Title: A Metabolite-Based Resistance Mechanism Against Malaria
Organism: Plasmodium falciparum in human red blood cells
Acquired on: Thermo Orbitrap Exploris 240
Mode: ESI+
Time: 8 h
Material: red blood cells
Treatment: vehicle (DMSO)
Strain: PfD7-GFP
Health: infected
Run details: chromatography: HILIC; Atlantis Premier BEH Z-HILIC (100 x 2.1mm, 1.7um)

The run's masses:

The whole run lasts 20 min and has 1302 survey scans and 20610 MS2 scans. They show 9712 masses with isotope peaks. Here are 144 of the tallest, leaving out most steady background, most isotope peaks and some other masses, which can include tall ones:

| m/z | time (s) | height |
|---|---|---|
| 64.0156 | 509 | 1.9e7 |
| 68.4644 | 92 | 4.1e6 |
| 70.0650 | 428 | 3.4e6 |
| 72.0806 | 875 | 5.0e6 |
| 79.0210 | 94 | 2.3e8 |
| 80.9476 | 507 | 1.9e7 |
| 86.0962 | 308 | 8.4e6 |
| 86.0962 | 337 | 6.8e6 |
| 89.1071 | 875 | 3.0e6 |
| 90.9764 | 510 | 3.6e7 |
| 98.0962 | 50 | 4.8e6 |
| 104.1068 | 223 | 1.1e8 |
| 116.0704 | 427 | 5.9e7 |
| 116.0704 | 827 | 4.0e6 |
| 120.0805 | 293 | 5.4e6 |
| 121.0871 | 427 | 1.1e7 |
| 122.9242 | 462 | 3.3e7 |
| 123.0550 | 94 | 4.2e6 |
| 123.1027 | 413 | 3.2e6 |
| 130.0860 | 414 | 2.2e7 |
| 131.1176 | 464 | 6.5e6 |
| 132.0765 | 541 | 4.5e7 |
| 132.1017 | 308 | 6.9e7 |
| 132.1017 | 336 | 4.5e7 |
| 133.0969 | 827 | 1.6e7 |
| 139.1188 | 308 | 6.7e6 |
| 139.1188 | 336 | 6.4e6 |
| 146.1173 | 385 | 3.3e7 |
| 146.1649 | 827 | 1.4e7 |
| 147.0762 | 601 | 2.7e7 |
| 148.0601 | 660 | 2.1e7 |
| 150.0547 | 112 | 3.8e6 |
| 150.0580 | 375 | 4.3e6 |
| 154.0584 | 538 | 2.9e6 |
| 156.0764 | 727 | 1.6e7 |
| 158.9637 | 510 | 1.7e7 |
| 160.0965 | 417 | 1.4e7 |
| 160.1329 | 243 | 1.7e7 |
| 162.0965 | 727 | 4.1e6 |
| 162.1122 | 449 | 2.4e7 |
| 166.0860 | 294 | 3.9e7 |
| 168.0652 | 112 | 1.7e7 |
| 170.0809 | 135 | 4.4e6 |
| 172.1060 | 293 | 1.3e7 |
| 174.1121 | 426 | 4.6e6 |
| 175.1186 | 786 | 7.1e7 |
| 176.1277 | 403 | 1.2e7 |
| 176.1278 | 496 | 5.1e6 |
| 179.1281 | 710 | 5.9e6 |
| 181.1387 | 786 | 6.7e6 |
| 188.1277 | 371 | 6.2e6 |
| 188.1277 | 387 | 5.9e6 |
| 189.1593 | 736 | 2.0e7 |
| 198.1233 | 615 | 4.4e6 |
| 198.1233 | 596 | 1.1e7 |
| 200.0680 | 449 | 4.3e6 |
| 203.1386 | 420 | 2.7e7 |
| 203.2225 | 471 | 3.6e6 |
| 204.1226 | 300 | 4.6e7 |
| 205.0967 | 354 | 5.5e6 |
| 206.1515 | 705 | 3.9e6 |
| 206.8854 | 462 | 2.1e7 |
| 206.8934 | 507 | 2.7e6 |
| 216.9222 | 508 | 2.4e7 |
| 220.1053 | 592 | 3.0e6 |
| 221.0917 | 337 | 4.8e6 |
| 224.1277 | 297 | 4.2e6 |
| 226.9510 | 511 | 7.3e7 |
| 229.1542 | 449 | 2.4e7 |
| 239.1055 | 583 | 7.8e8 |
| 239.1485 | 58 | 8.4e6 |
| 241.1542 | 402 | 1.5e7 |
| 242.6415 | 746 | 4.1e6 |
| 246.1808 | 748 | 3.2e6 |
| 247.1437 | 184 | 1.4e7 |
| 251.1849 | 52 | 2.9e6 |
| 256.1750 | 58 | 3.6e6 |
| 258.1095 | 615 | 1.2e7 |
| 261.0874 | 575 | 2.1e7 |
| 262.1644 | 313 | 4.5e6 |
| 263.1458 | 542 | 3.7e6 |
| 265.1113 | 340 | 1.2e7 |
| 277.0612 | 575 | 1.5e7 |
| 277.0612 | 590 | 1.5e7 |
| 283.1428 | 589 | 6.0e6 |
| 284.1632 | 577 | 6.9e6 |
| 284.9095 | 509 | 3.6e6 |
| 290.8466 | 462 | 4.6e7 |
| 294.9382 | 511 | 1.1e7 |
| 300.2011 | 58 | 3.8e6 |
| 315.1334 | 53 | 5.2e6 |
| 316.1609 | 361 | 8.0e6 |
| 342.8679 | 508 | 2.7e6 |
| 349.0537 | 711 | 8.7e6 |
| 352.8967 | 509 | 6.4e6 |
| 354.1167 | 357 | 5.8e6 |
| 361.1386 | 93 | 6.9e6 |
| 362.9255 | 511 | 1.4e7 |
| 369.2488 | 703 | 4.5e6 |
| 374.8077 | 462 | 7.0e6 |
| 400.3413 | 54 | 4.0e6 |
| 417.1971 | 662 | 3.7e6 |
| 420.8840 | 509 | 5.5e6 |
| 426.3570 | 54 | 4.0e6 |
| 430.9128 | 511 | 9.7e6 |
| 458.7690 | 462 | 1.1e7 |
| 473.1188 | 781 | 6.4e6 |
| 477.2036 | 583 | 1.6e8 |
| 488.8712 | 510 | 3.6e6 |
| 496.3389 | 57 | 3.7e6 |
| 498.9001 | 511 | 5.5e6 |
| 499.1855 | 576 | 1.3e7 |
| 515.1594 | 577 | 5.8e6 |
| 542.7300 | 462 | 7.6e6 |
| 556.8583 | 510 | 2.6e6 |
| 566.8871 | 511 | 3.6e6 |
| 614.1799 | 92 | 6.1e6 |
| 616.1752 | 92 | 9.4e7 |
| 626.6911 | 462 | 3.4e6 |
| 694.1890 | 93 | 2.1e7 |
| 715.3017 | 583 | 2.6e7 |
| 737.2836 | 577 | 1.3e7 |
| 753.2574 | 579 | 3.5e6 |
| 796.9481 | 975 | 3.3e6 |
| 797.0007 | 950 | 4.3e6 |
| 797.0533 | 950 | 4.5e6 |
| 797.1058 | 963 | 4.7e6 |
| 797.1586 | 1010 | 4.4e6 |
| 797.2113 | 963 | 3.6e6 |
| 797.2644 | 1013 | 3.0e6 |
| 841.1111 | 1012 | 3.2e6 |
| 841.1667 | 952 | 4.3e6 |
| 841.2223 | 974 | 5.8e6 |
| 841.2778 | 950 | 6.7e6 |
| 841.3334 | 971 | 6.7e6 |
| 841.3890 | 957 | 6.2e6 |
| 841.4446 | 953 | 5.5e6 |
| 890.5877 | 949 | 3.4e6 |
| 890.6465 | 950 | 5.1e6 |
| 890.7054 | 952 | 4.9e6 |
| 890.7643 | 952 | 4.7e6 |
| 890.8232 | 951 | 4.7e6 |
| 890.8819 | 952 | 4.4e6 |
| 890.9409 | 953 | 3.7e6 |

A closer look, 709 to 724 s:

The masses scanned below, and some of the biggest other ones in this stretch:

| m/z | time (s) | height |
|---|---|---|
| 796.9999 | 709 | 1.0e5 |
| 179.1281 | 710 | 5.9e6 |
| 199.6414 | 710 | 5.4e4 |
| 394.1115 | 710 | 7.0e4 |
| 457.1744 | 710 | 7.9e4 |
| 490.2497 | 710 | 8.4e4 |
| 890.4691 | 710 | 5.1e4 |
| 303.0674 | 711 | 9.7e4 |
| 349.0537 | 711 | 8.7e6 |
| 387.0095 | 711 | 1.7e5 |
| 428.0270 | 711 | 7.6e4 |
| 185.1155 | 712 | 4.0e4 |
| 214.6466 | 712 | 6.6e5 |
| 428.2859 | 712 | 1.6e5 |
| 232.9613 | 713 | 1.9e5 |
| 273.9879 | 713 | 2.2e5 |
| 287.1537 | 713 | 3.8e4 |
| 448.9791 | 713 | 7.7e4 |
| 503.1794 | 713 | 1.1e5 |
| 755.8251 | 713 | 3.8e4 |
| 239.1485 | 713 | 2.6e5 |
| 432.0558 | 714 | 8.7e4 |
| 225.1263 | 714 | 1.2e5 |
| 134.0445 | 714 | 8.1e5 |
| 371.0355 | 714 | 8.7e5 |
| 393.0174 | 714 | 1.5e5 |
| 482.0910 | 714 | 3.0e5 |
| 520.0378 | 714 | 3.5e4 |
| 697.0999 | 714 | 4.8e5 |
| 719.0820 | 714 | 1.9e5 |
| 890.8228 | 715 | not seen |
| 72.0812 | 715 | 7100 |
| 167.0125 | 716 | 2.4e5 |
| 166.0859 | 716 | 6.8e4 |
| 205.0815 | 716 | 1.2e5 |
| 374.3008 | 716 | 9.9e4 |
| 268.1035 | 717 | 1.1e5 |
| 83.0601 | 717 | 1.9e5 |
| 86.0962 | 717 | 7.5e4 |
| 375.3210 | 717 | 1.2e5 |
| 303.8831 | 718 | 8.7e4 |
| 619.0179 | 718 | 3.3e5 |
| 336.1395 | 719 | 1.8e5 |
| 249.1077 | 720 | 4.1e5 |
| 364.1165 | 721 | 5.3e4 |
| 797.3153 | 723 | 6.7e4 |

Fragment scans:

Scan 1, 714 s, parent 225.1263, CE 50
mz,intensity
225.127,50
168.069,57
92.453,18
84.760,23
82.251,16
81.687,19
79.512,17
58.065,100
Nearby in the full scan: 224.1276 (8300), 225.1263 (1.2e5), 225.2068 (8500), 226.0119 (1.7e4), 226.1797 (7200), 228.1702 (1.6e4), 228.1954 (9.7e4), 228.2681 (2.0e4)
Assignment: Composition C8H21N2O3S+; not identified further. Likely class: Organic sulfonic acids and derivatives.

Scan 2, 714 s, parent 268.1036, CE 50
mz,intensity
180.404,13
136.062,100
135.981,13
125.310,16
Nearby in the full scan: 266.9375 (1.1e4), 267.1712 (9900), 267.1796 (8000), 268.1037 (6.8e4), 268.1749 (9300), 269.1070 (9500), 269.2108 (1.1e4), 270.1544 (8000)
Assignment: Composition C10H14N5O4+; not identified further. This scan alone may not settle the call.
Chance of each structure for C10H13N5O4 [M+H]+:
  2-(hydroxymethyl)-5-(2-imino-1H-purin-9-yl)oxolane-3,4-diol, N=c1nc2c(c[nH]1)ncn2C1OC(CO)C(O)C1O (0.14)
  2-(6-aminopurin-9-yl)oxane-3,4,5-triol, Nc1ncnc2c1ncn2C1OCC(O)C(O)C1O (0.05)
  Adenosine, Nc1ncnc2c1ncn2C1OC(CO)C(O)C1O (0.04)
  other (0.77)

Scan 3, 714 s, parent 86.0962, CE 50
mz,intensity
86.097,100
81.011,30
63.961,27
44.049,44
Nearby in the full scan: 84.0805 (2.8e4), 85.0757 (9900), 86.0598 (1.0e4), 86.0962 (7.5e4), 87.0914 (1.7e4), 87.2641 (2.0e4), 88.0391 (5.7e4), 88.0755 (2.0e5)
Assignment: Composition C5H12N+; not identified further. May be an in-source fragment.

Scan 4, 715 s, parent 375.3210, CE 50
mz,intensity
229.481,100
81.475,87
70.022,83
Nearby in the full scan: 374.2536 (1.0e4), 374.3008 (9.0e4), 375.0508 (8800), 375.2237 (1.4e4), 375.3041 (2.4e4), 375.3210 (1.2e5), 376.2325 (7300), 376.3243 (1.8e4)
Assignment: Ion formula probably C20H43N2O4+. This scan alone may not settle the call. Some main peaks are unassigned, so the spectrum may be mixed.

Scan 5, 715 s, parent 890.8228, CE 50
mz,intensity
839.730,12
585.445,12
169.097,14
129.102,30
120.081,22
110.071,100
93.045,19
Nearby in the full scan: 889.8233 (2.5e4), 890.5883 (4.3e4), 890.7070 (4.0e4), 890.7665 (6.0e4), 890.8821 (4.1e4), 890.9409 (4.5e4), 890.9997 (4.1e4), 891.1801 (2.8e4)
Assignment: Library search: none. Formula: undetermined. By mass alone: 169.097 C8H13N2O2+, 129.102 C6H13N2O+, 120.081 C8H10N+, 110.071 C5H8N3+, 93.045 C5H5N2+.

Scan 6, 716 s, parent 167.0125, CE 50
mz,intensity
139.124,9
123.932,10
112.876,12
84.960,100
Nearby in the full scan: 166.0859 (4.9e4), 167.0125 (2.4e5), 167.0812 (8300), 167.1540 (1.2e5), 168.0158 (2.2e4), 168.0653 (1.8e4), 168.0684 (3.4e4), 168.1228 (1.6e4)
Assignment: Reads as inorganic or metal-containing ion.

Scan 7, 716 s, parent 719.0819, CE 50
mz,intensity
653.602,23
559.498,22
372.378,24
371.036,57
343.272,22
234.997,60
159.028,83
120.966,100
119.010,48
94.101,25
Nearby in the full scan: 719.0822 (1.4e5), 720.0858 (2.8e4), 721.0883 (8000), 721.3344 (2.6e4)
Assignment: Composition C20H26N8NaO16P2+; not identified further. Likely class: Purine nucleotides.

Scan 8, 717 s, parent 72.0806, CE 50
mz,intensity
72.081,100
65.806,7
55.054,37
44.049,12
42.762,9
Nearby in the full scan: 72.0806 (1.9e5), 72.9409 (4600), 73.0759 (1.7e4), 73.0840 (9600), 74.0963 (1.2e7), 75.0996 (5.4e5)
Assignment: Likely formula C4H9N ([M+H]+, ion C4H10N+).
Chance of each structure:
  Pyrrolidine, C1CCNC1 as [M+H]+ (0.22)
  1-aminobutan-2-ol, CCC(O)CN as [M+H-H2O]+ (0.03)
  other (0.75)

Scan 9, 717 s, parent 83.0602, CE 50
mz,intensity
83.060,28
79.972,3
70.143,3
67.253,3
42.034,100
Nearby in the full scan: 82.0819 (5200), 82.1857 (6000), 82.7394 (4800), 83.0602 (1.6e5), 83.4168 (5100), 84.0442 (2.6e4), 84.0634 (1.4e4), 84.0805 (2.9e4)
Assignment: Composition C4H7N2+; not identified further. This scan alone may not settle the call.

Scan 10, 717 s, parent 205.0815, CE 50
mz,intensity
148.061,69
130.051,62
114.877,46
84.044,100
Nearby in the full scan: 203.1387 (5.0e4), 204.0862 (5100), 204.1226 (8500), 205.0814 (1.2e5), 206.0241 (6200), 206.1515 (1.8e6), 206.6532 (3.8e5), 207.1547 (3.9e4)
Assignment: Likely formula C7H12N2O5 ([M+H]+, ion C7H13N2O5+). Likely class: Carboxylic acids and derivatives. This scan alone may not settle the call.

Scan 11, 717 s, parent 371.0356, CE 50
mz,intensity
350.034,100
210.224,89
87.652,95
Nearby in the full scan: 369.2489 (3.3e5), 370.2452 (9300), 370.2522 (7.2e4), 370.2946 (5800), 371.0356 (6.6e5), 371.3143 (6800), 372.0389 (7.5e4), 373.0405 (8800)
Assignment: Composition C10H13N4NaO8P+; not identified further. This scan alone may not settle the call. Some main peaks are unassigned, so the spectrum may be mixed.

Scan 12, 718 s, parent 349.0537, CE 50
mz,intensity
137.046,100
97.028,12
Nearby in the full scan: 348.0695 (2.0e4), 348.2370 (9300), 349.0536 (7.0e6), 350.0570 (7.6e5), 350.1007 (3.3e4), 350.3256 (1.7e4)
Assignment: Appears at about the same time as scan 11, and together they fit one molecule, C10H13N4O8P, as [M+Na]+ there and [M+H]+ here. Level 2: Inosine-5'-monophosphate | C10H13N4O8P | [M+H]+ | O=P(O)(O)OCC1OC(n2cnc3c(O)ncnc32)C(O)C1O. (Nucleosides, nucleotides, and analogues / Purine nucleotides)

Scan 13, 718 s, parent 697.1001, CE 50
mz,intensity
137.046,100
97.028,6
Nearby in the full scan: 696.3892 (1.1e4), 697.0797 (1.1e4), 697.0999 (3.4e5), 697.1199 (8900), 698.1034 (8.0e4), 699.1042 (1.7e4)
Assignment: Comes out with scan 12, and the two masses fit one molecule, C10H13N4O8P, as [M+H]+ there and [2M+H]+ here. The ion is then C20H27N8O16P2+.

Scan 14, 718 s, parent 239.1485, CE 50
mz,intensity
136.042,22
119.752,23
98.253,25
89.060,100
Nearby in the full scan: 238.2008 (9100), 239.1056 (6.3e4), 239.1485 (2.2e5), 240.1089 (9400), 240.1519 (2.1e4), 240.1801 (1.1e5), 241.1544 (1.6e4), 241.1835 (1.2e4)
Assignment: Composition C10H23O6+; not identified further. This scan alone may not settle the call.
Chance of each structure for C10H22O6 [M+H]+:
  pentaethylene glycol, OCCOCCOCCOCCOCCO (0.41)
  other (0.59)

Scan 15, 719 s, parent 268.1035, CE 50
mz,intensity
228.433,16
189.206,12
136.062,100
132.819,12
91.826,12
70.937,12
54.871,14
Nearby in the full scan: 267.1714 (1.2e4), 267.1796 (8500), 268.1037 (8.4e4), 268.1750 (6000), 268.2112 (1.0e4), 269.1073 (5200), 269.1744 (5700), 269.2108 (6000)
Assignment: Composition C10H14N5O4+; not identified further.
Chance of each structure for C10H13N5O4 [M+H]+:
  2-(hydroxymethyl)-5-(2-imino-1H-purin-9-yl)oxolane-3,4-diol, N=c1nc2c(c[nH]1)ncn2C1OC(CO)C(O)C1O (0.21)
  Adenosine, Nc1ncnc2c1ncn2C1OC(CO)C(O)C1O (0.05)
  2-(6-aminopurin-9-yl)oxane-3,4,5-triol, Nc1ncnc2c1ncn2C1OCC(O)C(O)C1O (0.05)
  other (0.69)

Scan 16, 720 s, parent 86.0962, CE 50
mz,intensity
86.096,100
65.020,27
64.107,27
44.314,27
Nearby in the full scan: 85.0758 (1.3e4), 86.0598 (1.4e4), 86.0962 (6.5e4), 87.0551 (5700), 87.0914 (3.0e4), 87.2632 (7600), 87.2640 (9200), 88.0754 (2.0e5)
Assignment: Composition C5H12N+; not identified further. Another ion of the same compound would help confirm this.

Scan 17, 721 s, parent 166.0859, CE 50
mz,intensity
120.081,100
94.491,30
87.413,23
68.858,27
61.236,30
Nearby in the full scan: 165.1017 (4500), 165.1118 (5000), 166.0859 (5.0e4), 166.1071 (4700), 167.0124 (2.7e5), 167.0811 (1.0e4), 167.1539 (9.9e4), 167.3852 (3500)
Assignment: Composition C9H12NO2+; not identified further. This scan alone may not settle the call. Some main peaks are unassigned, so the spectrum may be mixed.

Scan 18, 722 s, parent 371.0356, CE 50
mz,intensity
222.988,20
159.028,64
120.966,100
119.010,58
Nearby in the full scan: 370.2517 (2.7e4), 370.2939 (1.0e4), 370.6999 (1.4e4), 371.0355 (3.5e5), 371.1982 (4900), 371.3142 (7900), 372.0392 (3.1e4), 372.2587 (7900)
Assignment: Comes out with scan 12, and together they fit one molecule, C10H13N4O8P, as [M+H]+ there and [M+Na]+ here. Likely Inosine-5'-monophosphate, O=c1nc[nH]c2c1ncn2C1OC(COP(=O)(O)O)C(O)C1O (C10H13N4O8P, [M+Na]+). Likely class: Purine nucleotides.
Chance of each structure for C10H13N4O8P [M+Na]+:
  Inosine-5'-monophosphate, O=c1nc[nH]c2c1ncn2C1OC(COP(=O)(O)O)C(O)C1O (0.72)
  other (0.28)

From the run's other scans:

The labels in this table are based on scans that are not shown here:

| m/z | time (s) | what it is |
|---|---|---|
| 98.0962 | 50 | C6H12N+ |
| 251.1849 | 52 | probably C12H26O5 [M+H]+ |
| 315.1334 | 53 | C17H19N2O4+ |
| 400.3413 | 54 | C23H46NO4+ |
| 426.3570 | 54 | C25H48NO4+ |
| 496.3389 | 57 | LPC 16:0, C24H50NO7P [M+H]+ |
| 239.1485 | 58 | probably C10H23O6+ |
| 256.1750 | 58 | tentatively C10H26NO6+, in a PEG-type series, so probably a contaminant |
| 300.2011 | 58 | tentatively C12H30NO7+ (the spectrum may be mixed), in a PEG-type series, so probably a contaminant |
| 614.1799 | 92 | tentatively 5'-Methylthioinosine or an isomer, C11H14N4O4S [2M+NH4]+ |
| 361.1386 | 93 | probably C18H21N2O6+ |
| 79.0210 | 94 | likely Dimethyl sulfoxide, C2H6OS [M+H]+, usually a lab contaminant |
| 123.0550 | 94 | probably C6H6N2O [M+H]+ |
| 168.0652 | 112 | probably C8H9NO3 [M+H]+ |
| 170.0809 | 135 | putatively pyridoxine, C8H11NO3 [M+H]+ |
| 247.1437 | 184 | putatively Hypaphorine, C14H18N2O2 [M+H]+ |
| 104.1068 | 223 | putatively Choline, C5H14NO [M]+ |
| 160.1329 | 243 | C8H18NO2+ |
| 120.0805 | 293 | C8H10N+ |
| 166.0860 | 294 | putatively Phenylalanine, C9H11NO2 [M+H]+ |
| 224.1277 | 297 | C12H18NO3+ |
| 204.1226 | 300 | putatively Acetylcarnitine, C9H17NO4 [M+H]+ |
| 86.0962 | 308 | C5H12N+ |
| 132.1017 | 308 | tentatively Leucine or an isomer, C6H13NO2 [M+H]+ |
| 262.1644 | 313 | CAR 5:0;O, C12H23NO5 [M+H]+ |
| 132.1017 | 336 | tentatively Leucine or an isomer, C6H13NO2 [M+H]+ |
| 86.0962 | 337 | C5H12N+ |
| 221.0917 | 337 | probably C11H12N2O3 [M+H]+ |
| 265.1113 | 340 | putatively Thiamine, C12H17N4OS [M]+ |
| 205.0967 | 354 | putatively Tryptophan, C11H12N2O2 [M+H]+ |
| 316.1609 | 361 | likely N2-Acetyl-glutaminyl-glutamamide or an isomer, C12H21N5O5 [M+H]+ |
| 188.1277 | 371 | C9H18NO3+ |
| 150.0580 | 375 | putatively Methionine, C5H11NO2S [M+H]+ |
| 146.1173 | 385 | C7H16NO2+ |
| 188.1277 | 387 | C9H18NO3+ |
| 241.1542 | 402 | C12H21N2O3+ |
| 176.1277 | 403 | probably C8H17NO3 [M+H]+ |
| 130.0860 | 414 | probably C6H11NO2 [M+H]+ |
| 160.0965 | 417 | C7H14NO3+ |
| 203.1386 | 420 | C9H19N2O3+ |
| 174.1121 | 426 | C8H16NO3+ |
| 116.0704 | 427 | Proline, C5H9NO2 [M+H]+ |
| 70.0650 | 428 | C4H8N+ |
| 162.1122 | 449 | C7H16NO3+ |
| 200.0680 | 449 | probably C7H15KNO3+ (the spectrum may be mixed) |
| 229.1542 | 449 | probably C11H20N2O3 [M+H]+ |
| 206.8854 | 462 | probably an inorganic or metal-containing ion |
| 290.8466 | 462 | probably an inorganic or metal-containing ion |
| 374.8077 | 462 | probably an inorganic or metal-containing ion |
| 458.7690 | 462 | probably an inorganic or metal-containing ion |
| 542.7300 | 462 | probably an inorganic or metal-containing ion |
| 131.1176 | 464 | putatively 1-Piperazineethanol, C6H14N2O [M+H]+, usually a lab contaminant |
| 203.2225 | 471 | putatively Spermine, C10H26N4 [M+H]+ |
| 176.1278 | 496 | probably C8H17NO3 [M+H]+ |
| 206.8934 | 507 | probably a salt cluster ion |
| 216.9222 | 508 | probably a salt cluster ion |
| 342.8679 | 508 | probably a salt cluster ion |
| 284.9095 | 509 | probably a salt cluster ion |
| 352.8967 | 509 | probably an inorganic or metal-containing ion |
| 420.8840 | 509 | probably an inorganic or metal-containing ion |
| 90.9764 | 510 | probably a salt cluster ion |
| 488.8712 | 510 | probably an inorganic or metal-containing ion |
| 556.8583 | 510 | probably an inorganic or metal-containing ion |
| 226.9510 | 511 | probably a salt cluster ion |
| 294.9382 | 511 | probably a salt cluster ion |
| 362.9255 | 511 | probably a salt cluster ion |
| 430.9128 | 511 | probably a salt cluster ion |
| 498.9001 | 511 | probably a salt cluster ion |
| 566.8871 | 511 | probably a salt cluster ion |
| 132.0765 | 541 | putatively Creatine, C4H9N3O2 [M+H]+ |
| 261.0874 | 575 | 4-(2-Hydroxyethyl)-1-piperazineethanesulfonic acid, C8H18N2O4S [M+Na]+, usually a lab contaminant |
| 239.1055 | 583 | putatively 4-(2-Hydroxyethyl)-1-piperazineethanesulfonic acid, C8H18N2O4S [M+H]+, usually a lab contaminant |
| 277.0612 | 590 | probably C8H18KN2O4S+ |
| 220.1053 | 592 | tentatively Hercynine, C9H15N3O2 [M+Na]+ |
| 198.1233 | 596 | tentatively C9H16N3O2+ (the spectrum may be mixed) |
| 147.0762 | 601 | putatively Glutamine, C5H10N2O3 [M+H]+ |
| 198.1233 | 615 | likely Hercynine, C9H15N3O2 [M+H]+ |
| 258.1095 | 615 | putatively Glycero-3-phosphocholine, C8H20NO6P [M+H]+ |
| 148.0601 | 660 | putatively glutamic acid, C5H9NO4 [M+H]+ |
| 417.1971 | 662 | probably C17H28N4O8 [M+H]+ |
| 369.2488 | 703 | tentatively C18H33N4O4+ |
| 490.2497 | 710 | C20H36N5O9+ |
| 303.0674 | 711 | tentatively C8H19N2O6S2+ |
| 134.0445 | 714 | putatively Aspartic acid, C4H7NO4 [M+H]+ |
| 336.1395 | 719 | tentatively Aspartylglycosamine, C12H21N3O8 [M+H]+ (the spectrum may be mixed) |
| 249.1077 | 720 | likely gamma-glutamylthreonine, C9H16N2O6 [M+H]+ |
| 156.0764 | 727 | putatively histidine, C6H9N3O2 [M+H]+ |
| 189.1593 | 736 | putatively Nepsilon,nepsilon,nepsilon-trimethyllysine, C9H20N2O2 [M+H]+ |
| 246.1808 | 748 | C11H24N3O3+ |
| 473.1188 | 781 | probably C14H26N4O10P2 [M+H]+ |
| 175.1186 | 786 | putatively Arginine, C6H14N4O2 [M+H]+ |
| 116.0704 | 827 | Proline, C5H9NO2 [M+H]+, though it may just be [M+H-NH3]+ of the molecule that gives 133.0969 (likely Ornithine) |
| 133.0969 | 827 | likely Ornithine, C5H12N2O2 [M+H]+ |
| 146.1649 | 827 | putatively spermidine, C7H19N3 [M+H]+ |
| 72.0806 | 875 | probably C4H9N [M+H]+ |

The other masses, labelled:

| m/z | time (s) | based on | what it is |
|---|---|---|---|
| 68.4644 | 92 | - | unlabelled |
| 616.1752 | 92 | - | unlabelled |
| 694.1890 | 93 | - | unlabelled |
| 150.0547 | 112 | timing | probably [M+H-H2O]+ of the molecule that gives 168.0652 (C8H9NO3) |
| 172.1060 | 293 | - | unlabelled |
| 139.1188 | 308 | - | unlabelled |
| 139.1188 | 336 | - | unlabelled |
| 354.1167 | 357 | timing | probably [M+K]+ of the molecule that gives 316.1609 (likely N2-Acetyl-glutaminyl-glutamamide or an isomer) |
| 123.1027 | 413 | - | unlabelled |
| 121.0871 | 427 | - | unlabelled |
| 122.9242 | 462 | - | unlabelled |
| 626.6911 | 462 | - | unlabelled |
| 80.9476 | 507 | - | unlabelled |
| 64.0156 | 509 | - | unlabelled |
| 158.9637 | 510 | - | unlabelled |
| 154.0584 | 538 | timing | probably [M+Na]+ of the molecule that gives 132.0765 (putatively Creatine) |
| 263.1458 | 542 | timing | probably [2M+H]+ of the molecule that gives 132.0765 (putatively Creatine) |
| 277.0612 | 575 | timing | probably [M+K]+ of the molecule that gives 261.0874 (C8H18N2O4S), usually a lab contaminant |
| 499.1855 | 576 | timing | probably [2M+Na]+ of the molecule that gives 261.0874 (C8H18N2O4S), usually a lab contaminant |
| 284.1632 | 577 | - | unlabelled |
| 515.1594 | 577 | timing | probably [2M+K]+ of the molecule that gives 261.0874 (C8H18N2O4S), usually a lab contaminant |
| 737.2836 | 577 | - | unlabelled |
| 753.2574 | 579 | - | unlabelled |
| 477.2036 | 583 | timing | probably [2M+H]+ of the molecule that gives 239.1055 (C8H18N2O4S), usually a lab contaminant |
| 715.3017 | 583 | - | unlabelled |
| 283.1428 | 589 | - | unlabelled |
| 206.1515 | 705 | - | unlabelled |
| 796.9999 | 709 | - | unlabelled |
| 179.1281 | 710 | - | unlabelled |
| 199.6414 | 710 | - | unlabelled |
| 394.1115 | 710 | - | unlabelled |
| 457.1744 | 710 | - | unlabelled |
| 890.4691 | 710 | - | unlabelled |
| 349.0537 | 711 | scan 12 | putatively Inosine-5'-monophosphate, C10H13N4O8P [M+H]+ |
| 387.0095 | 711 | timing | probably [M+K]+ of the molecule that gives 349.0537 (putatively Inosine-5'-monophosphate) |
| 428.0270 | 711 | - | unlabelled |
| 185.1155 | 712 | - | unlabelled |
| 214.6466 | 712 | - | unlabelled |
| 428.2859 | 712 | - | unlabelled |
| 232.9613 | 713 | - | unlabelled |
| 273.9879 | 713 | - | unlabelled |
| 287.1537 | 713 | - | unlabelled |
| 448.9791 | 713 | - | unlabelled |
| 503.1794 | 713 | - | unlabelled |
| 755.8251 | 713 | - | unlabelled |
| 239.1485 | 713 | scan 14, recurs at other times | probably C10H23O6+ (perhaps background, or a peak's tail) |
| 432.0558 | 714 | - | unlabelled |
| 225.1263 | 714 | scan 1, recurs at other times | C8H21N2O3S+ (perhaps background, or a peak's tail) |
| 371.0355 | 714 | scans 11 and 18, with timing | probably [M+Na]+ of the molecule that gives 349.0537 (putatively Inosine-5'-monophosphate) |
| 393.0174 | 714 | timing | probably [M+2Na-H]+ of the molecule that gives 349.0537 (putatively Inosine-5'-monophosphate) |
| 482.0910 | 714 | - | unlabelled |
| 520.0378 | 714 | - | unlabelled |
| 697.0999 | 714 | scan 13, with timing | probably [2M+H]+ of the molecule that gives 349.0537 (putatively Inosine-5'-monophosphate) |
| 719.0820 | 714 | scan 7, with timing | probably [2M+Na]+ of the molecule that gives 349.0537 (putatively Inosine-5'-monophosphate) |
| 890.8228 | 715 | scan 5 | unlabelled |
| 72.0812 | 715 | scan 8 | probably C4H9N [M+H]+ |
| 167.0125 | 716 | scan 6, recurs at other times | probably an inorganic or metal-containing ion (perhaps background, or a peak's tail) |
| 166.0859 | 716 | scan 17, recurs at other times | probably C9H12NO2+ (the spectrum may be mixed) (perhaps background, or a peak's tail) |
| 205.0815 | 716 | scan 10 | probably C7H12N2O5 [M+H]+ |
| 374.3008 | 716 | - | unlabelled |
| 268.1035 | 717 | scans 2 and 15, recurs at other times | probably C10H14N5O4+ (perhaps background, or a peak's tail) |
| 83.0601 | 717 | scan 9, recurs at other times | probably C4H7N2+ (perhaps background, or a peak's tail) |
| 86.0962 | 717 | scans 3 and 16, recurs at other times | probably C5H12N+ (perhaps background, or a peak's tail) |
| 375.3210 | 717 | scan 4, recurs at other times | tentatively C20H43N2O4+ (the spectrum may be mixed) (perhaps background, or a peak's tail) |
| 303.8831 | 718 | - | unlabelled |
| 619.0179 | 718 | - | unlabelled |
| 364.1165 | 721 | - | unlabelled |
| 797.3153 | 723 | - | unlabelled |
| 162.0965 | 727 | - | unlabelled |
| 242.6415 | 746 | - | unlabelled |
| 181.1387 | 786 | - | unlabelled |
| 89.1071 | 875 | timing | probably [M+NH4]+ of the molecule that gives 72.0806 (C4H9N) |
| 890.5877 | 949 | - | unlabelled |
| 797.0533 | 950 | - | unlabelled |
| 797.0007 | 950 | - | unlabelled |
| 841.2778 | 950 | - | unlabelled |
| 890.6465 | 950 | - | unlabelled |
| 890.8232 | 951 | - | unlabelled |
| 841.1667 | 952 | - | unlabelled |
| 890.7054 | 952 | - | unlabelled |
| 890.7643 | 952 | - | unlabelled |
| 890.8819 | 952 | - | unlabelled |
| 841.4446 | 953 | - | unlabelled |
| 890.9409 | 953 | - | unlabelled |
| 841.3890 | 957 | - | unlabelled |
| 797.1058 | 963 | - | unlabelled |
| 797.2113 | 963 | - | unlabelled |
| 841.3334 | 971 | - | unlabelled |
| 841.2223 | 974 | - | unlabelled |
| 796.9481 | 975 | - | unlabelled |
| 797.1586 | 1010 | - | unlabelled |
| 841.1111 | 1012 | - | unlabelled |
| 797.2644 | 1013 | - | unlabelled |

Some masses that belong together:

- At 112 s, 2 masses probably come from one molecule, C8H9NO3: 168.0652 [M+H]+ and 150.0547 [M+H-H2O]+.
- At 361 s, 2 masses probably come from one molecule, likely N2-Acetyl-glutaminyl-glutamamide or an isomer (C12H21N5O5): 316.1609 [M+H]+ and 354.1167 [M+K]+.
- At 541 s, 3 masses probably come from one molecule, putatively Creatine (C4H9N3O2): 132.0765 [M+H]+, 154.0584 [M+Na]+ and 263.1458 [2M+H]+.
- At 575 s, 4 masses probably come from one molecule, 4-(2-Hydroxyethyl)-1-piperazineethanesulfonic acid (C8H18N2O4S), usually a lab contaminant: 261.0874 [M+Na]+, 277.0612 [M+K]+, 499.1855 [2M+Na]+ and 515.1594 [2M+K]+.
- At 583 s, 2 masses probably come from one molecule, putatively 4-(2-Hydroxyethyl)-1-piperazineethanesulfonic acid (C8H18N2O4S), usually a lab contaminant: 239.1055 [M+H]+ and 477.2036 [2M+H]+.
- At 711 s, 6 masses probably come from one molecule, putatively Inosine-5'-monophosphate (C10H13N4O8P): 349.0537 [M+H]+, 371.0355 [M+Na]+, 387.0095 [M+K]+, 393.0174 [M+2Na-H]+, 697.0999 [2M+H]+ and 719.0820 [2M+Na]+.
- At 875 s, 2 masses probably come from one molecule, C4H9N: 72.0806 [M+H]+ and 89.1071 [M+NH4]+.